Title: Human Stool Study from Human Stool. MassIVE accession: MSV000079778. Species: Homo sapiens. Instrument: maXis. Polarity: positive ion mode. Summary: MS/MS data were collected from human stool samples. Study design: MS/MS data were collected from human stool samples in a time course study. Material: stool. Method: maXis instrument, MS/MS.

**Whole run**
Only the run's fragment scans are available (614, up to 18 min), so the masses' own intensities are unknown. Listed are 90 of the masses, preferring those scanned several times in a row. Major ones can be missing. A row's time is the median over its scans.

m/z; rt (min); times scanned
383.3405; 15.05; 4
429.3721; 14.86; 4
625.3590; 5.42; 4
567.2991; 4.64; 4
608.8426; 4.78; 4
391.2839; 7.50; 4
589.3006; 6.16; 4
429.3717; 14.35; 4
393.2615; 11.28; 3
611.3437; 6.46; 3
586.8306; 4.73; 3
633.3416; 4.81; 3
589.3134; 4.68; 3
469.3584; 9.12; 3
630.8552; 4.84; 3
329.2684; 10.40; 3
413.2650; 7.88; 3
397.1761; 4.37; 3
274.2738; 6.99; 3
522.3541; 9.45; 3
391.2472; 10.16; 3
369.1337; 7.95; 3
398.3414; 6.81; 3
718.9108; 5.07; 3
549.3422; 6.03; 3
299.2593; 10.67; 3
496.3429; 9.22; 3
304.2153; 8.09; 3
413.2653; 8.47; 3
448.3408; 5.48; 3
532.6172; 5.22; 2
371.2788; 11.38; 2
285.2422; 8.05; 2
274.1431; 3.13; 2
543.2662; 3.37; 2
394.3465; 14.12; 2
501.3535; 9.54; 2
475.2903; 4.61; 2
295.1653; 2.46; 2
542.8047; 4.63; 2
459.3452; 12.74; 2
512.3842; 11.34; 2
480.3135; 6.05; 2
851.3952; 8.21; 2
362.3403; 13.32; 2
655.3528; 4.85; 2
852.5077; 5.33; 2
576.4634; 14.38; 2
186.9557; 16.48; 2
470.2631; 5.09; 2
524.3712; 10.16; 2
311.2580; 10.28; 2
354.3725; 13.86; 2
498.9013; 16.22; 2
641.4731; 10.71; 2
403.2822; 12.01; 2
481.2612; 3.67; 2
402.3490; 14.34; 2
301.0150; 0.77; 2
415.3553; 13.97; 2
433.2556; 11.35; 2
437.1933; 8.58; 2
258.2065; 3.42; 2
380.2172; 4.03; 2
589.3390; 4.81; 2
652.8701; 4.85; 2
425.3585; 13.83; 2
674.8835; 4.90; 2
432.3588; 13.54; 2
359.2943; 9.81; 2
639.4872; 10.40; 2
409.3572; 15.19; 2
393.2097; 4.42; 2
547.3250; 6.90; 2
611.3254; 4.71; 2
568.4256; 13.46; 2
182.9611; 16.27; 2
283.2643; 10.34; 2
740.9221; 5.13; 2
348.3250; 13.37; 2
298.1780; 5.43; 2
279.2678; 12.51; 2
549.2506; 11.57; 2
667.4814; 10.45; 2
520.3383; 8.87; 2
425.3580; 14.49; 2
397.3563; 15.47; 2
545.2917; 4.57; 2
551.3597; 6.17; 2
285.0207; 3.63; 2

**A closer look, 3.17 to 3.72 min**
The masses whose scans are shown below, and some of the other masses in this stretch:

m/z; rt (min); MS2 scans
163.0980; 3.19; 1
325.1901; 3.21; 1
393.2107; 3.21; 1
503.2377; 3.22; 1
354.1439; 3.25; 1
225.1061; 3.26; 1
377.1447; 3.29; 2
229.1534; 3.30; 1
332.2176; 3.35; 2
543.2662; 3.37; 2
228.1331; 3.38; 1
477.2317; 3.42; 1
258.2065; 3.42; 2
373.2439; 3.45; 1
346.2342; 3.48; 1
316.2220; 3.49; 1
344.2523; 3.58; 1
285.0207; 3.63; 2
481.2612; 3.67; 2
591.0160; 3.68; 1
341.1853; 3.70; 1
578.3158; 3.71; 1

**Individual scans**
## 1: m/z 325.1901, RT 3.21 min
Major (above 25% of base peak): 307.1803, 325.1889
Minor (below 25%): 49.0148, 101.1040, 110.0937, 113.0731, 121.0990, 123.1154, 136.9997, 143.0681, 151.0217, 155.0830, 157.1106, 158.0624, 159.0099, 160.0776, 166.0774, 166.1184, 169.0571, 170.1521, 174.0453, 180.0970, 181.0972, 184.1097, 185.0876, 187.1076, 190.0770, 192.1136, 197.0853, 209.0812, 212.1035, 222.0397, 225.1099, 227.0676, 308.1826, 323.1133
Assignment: Best ion formula, uncertain: C20H25N2O2+.

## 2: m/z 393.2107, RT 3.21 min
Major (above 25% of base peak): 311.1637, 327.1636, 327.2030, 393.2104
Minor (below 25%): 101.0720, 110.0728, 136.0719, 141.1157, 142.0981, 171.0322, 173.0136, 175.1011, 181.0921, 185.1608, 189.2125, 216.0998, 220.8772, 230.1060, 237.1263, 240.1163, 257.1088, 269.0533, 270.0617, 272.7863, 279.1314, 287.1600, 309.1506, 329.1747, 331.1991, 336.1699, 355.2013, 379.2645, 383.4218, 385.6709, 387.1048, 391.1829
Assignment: The ion is C16H34NaO9+. This ion alone may not settle the call. Much of the strong signal is not assigned to this ion.

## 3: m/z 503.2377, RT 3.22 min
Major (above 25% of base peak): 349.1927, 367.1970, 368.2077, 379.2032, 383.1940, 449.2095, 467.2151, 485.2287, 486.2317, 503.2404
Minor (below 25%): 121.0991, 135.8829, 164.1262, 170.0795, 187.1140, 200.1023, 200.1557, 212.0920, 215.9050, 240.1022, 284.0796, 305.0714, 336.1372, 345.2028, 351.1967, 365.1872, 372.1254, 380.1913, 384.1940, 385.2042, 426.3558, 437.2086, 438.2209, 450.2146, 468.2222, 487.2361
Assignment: Ranked ion formulas (unconfirmed): C26H35N2O8+ 0.41. Neutral losses: H2O to 485.2287, 2 H2O to 467.2151, 3 H2O to 449.2095.

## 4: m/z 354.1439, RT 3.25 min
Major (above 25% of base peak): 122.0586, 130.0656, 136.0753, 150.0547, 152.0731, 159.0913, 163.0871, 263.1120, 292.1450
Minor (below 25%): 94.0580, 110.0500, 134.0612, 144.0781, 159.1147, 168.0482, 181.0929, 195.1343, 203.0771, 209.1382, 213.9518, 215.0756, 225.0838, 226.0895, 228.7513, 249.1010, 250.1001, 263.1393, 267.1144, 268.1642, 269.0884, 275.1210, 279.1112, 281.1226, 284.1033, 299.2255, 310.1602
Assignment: C19H20N3O4+; most likely C19H19N3O4 as [M+H]+. No structure assigned. A better scan would help confirm this. Estimated probability 0.79.
Peak formulas, by exact mass: 122.0586: C7H8NO+; 130.0656: C9H8N+; 134.0612: C8H8NO+; 136.0753: C8H10NO+; 150.0547: C8H8NO2+; 159.0913: C10H11N2+; 163.0871: C9H11N2O+; 249.1010: C16H13N2O+; 250.1001: C15H12N3O+; 267.1144: C16H15N2O2+ (loss of C3H5NO2); 275.1210: C18H15N2O+ (loss of CH5NO3); 279.1112: C17H15N2O2+ (loss of C2H5NO2); 284.1033: C15H14N3O3+ (loss of C4H6O); 292.1450: C18H18N3O+ (loss of CH2O3)
Structure candidates for C19H19N3O4 [M+H]+, most likely first: Cc1ncc(CO)c(C2NC(C(=O)O)Cc3c2[nH]c2ccccc32)c1O (33%); Cc1ncc(CO)c(C=NC(Cc2c[nH]c3ccccc23)C(=O)O)c1O (7%); not listed (60%)

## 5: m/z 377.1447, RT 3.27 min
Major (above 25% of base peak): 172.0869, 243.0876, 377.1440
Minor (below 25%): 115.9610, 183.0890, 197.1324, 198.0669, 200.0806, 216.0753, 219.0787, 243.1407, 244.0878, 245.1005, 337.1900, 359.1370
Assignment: [M+H]+ of C17H20N4O6, probably Riboflavin, Cc1cc2nc3c(=O)[nH]c(=O)nc-3n(CC(O)C(O)C(O)CO)c2cc1C. Estimated probability 0.90. Likely class: Pteridines and derivatives.
Peak formulas, by exact mass: 172.0869: C10H10N3+; 197.1324: C15H17+; 198.0669: C11H8N3O+; 200.0806: C11H10N3O+; 216.0753: C11H10N3O2+; 244.0878: C16H10N3+; 359.1370: C17H19N4O5+ (loss of H2O); 377.1440: C17H21N4O6+ precursor
Structure candidates for C17H20N4O6 [M+H]+, most likely first: Riboflavin, Cc1cc2nc3c(=O)[nH]c(=O)nc-3n(CC(O)C(O)C(O)CO)c2cc1C (90%); not listed (10%)

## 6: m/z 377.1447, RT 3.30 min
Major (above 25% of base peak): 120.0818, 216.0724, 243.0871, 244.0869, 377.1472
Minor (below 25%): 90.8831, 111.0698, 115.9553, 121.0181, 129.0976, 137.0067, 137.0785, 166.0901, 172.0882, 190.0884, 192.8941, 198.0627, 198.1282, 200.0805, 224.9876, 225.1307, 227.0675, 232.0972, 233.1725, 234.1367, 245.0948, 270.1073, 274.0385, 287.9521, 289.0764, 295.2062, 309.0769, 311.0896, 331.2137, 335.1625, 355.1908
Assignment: Tentatively Riboflavin, Cc1cc2nc3c(=O)[nH]c(=O)nc-3n(CC(O)C(O)C(O)CO)c2cc1C (C17H20N4O6, [M+H]+). Estimated probability 0.58. Likely class: Pteridines and derivatives.
Peak formulas, by exact mass: 120.0818: C8H10N+; 190.0884: C11H12NO2+; 198.1282: C14H16N+; 200.0805: C11H10N3O+; 227.0675: C9H11N2O5+; 232.0972: C13H14NO3+; 244.0869: C16H10N3+; 270.1073: C11H16N3O5+; 377.1472: C17H21N4O6+ precursor
Structure candidates for C17H20N4O6 [M+H]+, most likely first: Riboflavin, Cc1cc2nc3c(=O)[nH]c(=O)nc-3n(CC(O)C(O)C(O)CO)c2cc1C (58%); Cc1ccc2c(nc3c(=O)[nH]c(=O)nc-3n2CC(O)C(O)C(O)CO)c1C (10%); Cc1cc2nc3[nH]c(=O)n(CC(O)C(O)C(O)CO)c(=O)c3nc2cc1C (4%); not listed (28%)

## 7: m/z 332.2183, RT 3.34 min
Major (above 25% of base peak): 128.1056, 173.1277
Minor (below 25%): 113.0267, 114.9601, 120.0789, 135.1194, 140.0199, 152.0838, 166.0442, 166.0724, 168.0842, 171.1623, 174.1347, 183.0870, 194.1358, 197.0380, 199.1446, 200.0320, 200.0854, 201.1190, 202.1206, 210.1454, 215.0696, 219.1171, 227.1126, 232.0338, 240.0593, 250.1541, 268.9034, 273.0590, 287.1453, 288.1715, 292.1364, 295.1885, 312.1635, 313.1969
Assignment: C15H30N3O5+; most likely C15H29N3O5 as [M+H]+. No structure assigned. A better scan would help confirm this. Estimated probability 0.93.
Peak formulas, by exact mass: 128.1056: C7H14NO+; 166.0442: C3H8N3O5+; 166.0724: C5H12NO5+; 173.1277: C8H17N2O2+; 199.1446: C10H19N2O2+; 210.1454: C7H20N3O4+; 250.1541: C13H20N3O2+

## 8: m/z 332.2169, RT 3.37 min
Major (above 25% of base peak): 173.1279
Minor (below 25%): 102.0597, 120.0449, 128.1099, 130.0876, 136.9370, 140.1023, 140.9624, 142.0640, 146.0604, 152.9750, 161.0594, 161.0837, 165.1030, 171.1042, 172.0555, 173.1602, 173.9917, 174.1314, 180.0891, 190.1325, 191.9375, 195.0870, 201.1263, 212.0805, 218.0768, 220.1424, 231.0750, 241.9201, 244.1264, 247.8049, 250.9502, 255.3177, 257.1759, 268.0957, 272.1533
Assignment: C15H30N3O5+; most likely C15H29N3O5 as [M+H]+. No structure assigned. Estimated probability 0.92. Likely class: Carboxylic acids and derivatives. A better scan would help confirm this.
Peak formulas, by exact mass: 120.0449: C7H6NO+; 130.0876: C6H12NO2+; 142.0640: C10H8N+; 146.0604: C9H8NO+; 161.0594: C10H9O2+; 165.1030: C9H13N2O+; 173.1279: C8H17N2O2+; 201.1263: C14H17O+; 218.0768: C7H12N3O5+; 244.1264: C10H18N3O4+ (loss of C5H12O); 257.1759: C14H25O4+ (loss of CH5N3O)

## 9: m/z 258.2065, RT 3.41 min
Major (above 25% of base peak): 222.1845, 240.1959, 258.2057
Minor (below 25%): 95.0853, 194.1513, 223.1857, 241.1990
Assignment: C14H28NO3+; most likely C14H27NO3 as [M+H]+. No structure assigned. Estimated probability 0.90.
Peak formulas, by exact mass: 95.0853: C7H11+; 222.1845: C14H24NO+ (loss of 2 H2O); 240.1959: C14H26NO2+ (loss of H2O); 258.2057: C14H28NO3+ precursor
Structure candidates for C14H27NO3 [M+H]+, most likely first: CC1NC(CCCCCCCC(=O)O)CCC1O (20%); not listed (80%)

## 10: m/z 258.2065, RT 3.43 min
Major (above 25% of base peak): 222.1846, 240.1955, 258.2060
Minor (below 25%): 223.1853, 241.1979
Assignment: C14H28NO3+; most likely C14H27NO3 as [M+H]+. No structure assigned. Estimated probability 0.91.
Peak formulas, by exact mass: 222.1846: C14H24NO+ (loss of 2 H2O); 240.1955: C14H26NO2+ (loss of H2O); 258.2060: C14H28NO3+ precursor
Structure candidates for C14H27NO3 [M+H]+, most likely first: CC1NC(CCCCCCCC(=O)O)CCC1O (12%); not listed (88%)

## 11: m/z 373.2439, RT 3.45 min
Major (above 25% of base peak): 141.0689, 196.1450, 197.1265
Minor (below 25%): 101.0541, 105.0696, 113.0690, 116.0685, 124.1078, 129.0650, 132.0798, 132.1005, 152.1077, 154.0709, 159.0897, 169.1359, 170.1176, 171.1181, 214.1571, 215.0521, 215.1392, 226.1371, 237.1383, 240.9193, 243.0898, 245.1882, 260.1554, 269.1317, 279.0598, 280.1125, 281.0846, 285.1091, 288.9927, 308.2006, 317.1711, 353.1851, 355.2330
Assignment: C17H33N4O5+; most likely C17H32N4O5 as [M+H]+. No structure assigned. A better scan would help confirm this. Estimated probability 0.81.
Peak formulas, by exact mass: 105.0696: C8H9+; 129.0650: C5H9N2O2+; 132.0798: C9H10N+; 141.0689: C11H9+; 152.1077: C9H14NO+; 154.0709: C4H12NO5+; 170.1176: C9H16NO2+; 171.1181: C13H15+; 196.1450: C10H18N3O+; 215.1392: C10H19N2O3+; 226.1371: C7H20N3O5+; 308.2006: C16H26N3O3+; 355.2330: C17H31N4O4+ (loss of H2O)

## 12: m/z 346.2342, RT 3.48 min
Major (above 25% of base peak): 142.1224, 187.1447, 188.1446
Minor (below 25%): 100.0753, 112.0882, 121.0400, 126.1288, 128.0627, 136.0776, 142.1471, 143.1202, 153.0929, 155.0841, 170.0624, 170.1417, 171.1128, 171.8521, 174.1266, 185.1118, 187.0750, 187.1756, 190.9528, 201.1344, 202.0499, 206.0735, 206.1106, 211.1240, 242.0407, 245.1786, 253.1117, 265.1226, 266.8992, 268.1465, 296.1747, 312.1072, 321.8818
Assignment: Best ion formula, uncertain: C21H32NO3+. A better scan would help confirm this. Much of the strong signal is not assigned to this ion.

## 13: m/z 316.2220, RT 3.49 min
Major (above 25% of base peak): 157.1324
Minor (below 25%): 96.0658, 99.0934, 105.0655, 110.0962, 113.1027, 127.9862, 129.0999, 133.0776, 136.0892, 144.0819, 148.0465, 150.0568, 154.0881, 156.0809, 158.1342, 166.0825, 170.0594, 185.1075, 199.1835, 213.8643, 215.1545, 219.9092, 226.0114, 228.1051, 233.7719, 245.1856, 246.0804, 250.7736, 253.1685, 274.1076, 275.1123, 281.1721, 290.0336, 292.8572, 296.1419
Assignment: Best ion formula, uncertain: C15H30N3O4+. A better scan would help confirm this. Estimated probability 0.89.
Peak formulas, by exact mass: 99.0934: C5H11N2+; 105.0655: C3H9N2O2+; 110.0962: C7H12N+; 133.0776: C8H9N2+; 144.0819: C10H10N+; 150.0568: C8H8NO2+; 154.0881: C8H12NO2+; 156.0809: C11H10N+; 157.1324: C8H17N2O+; 166.0825: C4H12N3O4+; 170.0594: C11H8NO+; 185.1075: C12H13N2+; 215.1545: C14H19N2+; 245.1856: C12H25N2O3+ (loss of C3H5NO)
Structure candidates for C15H29N3O4 [M+H]+, most likely first: Leu-Ala-Leu, CC(C)CC(N)C(=O)NC(C)C(=O)NC(CC(C)C)C(=O)O (16%); Ala-Leu-Leu, CC(C)CC(NC(=O)C(CC(C)C)NC(=O)C(C)N)C(=O)O (10%); Ala-Leu-Ile, CCC(C)C(NC(=O)C(CC(C)C)NC(=O)C(C)N)C(=O)O (9%); Ala-Ile-Ile, CCC(C)C(NC(=O)C(NC(=O)C(C)N)C(C)CC)C(=O)O (6%); Ala-Ile-Leu, CCC(C)C(NC(=O)C(C)N)C(=O)NC(CC(C)C)C(=O)O (5%); not listed (54%)

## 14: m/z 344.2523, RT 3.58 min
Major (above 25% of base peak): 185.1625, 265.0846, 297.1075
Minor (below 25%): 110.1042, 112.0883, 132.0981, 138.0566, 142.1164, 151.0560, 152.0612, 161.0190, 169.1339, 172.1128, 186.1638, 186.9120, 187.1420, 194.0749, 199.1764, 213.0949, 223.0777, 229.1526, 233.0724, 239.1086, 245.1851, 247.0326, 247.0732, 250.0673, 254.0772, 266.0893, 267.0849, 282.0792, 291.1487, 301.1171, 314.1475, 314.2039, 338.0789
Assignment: The ion is C17H34N3O4+. A better scan would help confirm this. Much of the strong signal is not assigned to this ion.

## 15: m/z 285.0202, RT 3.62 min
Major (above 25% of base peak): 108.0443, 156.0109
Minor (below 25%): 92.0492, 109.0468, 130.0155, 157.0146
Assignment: [M+H]+ of C10H9ClN4O2S, probably Sulfachloropyridazine, Nc1ccc(S(=O)(=O)Nc2ccc(Cl)nn2)cc1. Estimated probability 0.89. Likely class: Benzene and substituted derivatives.
Peak formulas, by exact mass: 92.0492: C6H6N+; 108.0443: C6H6NO+; 130.0155: C4H5ClN3+; 156.0109: C6H6NO2S+
Structure candidates for C10H9ClN4O2S [M+H]+, most likely first: Sulfachloropyridazine, Nc1ccc(S(=O)(=O)Nc2ccc(Cl)nn2)cc1 (89%); Sulfaclozine, Nc1ccc(S(=O)(=O)Nc2cncc(Cl)n2)cc1 (4%); not listed (7%)

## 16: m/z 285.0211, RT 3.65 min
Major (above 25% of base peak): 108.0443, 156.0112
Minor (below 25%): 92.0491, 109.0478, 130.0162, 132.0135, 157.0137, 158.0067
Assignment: [M+H]+ of C10H9ClN4O2S, probably Sulfachloropyridazine, Nc1ccc(S(=O)(=O)Nc2ccc(Cl)nn2)cc1. Estimated probability 0.81. Likely class: Benzene and substituted derivatives.
Peak formulas, by exact mass: 92.0491: C6H6N+; 108.0443: C6H6NO+; 130.0162: C4H5ClN3+; 156.0112: C6H6NO2S+
Structure candidates for C10H9ClN4O2S [M+H]+, most likely first: Sulfachloropyridazine, Nc1ccc(S(=O)(=O)Nc2ccc(Cl)nn2)cc1 (81%); Sulfaclozine, Nc1ccc(S(=O)(=O)Nc2cncc(Cl)n2)cc1 (6%); not listed (13%)

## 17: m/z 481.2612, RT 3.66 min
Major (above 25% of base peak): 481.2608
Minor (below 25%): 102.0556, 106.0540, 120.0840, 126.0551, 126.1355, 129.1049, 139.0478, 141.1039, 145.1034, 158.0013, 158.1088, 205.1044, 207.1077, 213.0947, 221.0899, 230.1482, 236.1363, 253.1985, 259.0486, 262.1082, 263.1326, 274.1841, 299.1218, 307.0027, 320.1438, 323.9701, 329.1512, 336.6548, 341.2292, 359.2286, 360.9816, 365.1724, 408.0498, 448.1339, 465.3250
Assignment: The ion is C20H42NaO11+. This ion alone may not settle the call.

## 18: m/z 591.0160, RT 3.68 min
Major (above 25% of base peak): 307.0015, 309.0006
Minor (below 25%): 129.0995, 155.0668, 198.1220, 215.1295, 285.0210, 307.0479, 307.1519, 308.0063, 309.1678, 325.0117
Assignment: Appears at about the same time as scan 15, and together they fit one molecule, C10H9ClN4O2S, as [M+H]+ there and [2M+Na]+ here. That would make the ion C20H18Cl2N8NaO4S2+.
Peak formulas, by exact mass: 215.1295: C12H15N4+

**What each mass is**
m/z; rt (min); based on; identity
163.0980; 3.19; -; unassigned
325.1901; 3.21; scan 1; tentatively C20H25N2O2+
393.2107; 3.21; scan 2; probably C16H34NaO9+ (the spectrum may be mixed)
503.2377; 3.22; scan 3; unassigned
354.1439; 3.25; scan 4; probably C19H19N3O4 [M+H]+
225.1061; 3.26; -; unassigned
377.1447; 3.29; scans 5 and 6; likely Riboflavin, C17H20N4O6 [M+H]+
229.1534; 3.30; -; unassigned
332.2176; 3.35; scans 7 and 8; probably C15H29N3O5 [M+H]+
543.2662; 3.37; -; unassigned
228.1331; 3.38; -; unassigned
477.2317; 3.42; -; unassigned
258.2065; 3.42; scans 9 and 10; probably C14H27NO3 [M+H]+
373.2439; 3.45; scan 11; probably C17H32N4O5 [M+H]+
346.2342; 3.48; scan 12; tentatively C21H32NO3+ (the spectrum may be mixed)
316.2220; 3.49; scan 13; tentatively C15H30N3O4+
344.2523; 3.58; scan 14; probably C17H34N3O4+ (the spectrum may be mixed)
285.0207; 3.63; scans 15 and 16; likely Sulfachloropyridazine, C10H9ClN4O2S [M+H]+, often an added standard
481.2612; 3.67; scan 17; probably C20H42NaO11+, in a PEG-type series, so probably a contaminant
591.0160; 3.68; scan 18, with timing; probably [2M+Na]+ of the molecule that gives 285.0207 (likely Sulfachloropyridazine), often an added standard
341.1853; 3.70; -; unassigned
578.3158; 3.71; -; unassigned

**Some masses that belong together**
- At 3.63 min, 2 masses probably come from one molecule, likely Sulfachloropyridazine (C10H9ClN4O2S), often an added standard: 285.0207 [M+H]+ and 591.0160 [2M+Na]+.